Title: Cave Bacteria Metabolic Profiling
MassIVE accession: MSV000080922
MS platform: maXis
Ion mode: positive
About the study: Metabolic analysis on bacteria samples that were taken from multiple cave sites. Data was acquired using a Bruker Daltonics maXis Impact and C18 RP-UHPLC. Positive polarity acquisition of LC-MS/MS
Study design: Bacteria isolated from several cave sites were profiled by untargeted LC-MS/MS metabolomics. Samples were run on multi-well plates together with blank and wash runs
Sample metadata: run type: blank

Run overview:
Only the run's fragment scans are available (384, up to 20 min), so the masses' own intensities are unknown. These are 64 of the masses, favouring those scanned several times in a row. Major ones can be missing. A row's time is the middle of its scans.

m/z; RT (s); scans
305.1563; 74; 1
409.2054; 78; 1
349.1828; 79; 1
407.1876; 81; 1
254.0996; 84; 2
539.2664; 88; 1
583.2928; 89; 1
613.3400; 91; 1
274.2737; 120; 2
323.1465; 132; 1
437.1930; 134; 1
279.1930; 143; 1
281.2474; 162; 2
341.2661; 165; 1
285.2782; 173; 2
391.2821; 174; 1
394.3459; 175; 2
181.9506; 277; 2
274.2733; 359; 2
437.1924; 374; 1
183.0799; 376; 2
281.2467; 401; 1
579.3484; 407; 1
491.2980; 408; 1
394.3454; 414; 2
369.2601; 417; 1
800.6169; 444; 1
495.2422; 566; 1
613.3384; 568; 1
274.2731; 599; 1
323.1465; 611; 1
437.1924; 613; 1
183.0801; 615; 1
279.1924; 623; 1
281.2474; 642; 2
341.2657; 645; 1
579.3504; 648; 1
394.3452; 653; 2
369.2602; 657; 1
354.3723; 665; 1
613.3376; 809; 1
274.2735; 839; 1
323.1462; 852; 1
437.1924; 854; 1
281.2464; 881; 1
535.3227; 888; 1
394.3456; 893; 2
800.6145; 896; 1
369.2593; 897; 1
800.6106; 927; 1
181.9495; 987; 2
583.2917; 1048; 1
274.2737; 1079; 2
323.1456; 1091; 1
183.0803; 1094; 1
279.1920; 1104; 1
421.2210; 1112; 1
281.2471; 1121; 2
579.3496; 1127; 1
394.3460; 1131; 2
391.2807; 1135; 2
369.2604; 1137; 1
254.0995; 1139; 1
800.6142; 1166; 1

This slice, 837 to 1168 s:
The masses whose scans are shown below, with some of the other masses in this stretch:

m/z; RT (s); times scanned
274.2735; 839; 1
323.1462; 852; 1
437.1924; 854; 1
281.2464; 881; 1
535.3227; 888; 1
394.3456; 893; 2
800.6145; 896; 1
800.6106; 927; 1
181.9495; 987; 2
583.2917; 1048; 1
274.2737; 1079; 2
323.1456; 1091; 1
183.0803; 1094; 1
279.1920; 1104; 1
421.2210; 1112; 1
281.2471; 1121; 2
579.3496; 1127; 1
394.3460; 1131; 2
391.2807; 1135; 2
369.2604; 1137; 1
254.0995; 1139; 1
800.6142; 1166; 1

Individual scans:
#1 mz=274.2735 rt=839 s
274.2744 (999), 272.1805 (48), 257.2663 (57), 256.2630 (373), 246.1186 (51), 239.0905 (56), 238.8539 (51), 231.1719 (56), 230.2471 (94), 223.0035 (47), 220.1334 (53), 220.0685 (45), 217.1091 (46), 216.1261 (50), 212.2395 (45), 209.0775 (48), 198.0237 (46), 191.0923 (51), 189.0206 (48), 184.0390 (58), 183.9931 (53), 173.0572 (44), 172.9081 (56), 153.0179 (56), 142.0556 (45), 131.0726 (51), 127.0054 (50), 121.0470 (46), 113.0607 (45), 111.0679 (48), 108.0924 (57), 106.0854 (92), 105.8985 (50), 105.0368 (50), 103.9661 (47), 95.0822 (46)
Tentative composition C16H36NO2+.

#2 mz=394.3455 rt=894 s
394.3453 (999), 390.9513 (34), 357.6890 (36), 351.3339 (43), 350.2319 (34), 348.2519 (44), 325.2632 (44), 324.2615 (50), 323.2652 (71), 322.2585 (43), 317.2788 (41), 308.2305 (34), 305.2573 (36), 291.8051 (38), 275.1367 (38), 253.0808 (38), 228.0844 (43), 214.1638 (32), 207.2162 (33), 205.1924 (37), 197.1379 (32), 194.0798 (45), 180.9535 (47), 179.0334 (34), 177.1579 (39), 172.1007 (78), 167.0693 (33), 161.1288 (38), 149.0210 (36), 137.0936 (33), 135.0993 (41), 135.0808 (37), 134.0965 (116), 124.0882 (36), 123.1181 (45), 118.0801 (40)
Tentative composition C28H44N+. This scan alone may not settle the call.

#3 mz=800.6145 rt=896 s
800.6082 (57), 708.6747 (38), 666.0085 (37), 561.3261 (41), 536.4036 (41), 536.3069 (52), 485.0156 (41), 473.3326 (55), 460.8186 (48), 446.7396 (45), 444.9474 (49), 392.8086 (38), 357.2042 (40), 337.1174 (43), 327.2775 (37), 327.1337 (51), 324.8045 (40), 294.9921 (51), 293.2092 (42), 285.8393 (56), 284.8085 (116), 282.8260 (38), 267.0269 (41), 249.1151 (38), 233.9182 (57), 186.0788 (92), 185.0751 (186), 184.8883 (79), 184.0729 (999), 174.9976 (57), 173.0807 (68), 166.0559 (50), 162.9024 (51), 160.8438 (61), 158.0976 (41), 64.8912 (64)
Tentative composition C45H87NO8P+. Confidence 0.75. Likely class: Glycerophospholipids.
Peak assignments: 800.6082: precursor; 536.4036: C28H59NO6P+; 293.2092: C18H29O3+; 184.0729: C5H15NO4P+; 173.0807: C8H13O4+; 158.0976: C11H12N+

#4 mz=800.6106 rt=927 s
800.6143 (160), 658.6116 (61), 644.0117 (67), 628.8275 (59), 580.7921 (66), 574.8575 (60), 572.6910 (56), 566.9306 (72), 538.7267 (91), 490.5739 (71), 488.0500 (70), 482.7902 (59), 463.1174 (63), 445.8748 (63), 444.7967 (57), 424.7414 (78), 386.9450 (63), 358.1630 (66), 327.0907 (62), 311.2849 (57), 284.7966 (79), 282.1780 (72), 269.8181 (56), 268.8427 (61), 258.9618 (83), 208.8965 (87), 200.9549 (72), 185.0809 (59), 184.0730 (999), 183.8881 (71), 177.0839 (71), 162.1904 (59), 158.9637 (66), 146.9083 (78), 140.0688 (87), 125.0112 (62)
Tentative composition C45H87NO8P+. Confidence 0.58.
Peak assignments: 800.6143: precursor; 185.0809: C9H13O4+; 184.0730: C5H15NO4P+; 140.0688: C7H10NO2+

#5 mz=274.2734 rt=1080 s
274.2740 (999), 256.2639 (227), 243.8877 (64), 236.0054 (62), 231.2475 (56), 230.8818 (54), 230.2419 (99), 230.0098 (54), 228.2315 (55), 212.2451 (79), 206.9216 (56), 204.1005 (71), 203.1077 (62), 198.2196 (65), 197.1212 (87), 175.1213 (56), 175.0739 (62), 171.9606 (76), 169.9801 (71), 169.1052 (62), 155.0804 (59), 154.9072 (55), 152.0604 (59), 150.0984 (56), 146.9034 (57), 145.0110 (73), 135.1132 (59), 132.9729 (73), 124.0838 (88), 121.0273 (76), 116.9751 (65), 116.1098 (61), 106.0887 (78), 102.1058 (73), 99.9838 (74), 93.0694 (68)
Tentative composition C16H36NO2+.

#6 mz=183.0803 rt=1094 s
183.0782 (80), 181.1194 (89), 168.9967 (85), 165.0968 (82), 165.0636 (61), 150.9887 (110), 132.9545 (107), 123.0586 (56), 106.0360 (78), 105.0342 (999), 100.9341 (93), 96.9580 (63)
Likely formula C13H10O ([M+H]+, ion C13H11O+). This scan alone may not settle the call. Confidence 0.82.
Peak assignments: 105.0342: C7H5O+ (loss of C6H6)
Candidates for C13H10O [M+H]+, with the chance of each: Benzophenone, O=C(c1ccccc1)c1ccccc1 (35%); Atractylodin, CC=CC#CC#CC=Cc1ccco1 (3%); none of these (62%)

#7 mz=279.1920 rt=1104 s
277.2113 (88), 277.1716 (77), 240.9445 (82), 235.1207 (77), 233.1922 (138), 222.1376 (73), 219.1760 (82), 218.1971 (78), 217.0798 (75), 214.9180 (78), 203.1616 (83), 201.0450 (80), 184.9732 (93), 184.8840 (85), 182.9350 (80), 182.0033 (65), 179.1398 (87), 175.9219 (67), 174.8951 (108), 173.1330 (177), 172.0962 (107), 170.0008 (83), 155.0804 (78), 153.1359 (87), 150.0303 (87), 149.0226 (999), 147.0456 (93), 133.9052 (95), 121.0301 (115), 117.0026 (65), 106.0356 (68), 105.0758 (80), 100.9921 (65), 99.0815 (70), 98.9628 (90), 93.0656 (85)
Candidate ion formulas, none certain: C17H27O3+, score 0.17. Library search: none.

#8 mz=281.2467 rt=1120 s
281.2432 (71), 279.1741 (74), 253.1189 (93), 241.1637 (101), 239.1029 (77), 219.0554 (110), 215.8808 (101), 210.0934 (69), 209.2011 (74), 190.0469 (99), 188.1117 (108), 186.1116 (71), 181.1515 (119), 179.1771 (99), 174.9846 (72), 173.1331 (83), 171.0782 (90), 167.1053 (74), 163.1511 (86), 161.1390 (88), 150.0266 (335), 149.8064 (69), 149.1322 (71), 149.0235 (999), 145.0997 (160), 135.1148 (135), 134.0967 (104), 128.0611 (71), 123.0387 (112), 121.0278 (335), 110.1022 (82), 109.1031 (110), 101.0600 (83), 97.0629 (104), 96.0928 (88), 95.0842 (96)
Fragments with one fitting formula: 109.1031 C8H13+. Formula: undetermined. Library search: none.

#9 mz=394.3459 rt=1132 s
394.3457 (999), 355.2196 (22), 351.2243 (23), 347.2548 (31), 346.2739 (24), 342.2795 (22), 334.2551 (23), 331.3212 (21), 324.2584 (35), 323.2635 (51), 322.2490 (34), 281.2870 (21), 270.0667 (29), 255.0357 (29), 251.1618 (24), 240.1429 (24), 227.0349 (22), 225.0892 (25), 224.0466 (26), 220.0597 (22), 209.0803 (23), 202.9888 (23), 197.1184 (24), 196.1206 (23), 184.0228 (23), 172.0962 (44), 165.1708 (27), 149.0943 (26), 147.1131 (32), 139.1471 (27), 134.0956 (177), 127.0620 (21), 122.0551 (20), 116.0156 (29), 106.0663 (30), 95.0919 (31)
Tentative composition C28H44N+. This scan alone may not settle the call.

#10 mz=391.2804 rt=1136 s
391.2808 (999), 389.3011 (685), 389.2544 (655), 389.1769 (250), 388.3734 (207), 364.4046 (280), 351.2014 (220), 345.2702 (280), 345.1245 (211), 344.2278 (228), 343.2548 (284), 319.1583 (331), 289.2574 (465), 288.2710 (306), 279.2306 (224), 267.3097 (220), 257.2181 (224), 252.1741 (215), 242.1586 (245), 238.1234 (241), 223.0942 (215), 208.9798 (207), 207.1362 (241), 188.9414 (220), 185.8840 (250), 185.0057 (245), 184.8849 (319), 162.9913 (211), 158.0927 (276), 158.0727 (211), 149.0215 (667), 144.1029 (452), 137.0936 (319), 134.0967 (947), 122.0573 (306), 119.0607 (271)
Tentative composition C24H39O4+. This scan alone may not settle the call. Much of the strong signal is not assigned to this ion.

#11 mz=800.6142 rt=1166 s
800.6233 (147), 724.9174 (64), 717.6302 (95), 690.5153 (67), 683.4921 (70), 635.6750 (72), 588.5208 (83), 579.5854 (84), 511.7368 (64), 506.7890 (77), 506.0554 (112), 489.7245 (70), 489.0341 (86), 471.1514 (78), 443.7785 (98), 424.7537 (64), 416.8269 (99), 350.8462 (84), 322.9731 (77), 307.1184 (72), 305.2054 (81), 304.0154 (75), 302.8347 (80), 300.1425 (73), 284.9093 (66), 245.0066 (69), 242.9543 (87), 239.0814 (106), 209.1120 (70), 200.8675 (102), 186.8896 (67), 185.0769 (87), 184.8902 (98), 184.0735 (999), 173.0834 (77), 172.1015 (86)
Tentative composition C45H87NO8P+. Confidence 0.75.
Peak assignments: 800.6233: precursor; 690.5153: C37H73NO8P+; 635.6750: C43H87O2+; 579.5854: C42H75+; 239.0814: C12H16O3P+; 184.0735: C5H15NO4P+

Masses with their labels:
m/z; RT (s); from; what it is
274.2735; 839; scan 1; tentatively C16H36NO2+
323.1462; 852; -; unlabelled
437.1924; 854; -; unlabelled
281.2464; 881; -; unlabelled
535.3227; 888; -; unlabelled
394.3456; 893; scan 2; tentatively C28H44N+
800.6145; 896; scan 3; tentatively C45H87NO8P+
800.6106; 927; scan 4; tentatively C45H87NO8P+
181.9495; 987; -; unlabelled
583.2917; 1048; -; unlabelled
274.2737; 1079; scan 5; tentatively C16H36NO2+
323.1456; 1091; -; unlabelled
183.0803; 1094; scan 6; probably C13H10O [M+H]+
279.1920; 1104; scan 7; unlabelled
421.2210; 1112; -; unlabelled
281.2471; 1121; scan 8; unlabelled
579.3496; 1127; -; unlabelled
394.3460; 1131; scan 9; tentatively C28H44N+
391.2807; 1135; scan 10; tentatively C24H39O4+ (the spectrum may be mixed)
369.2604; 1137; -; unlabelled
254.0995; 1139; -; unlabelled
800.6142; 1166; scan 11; tentatively C45H87NO8P+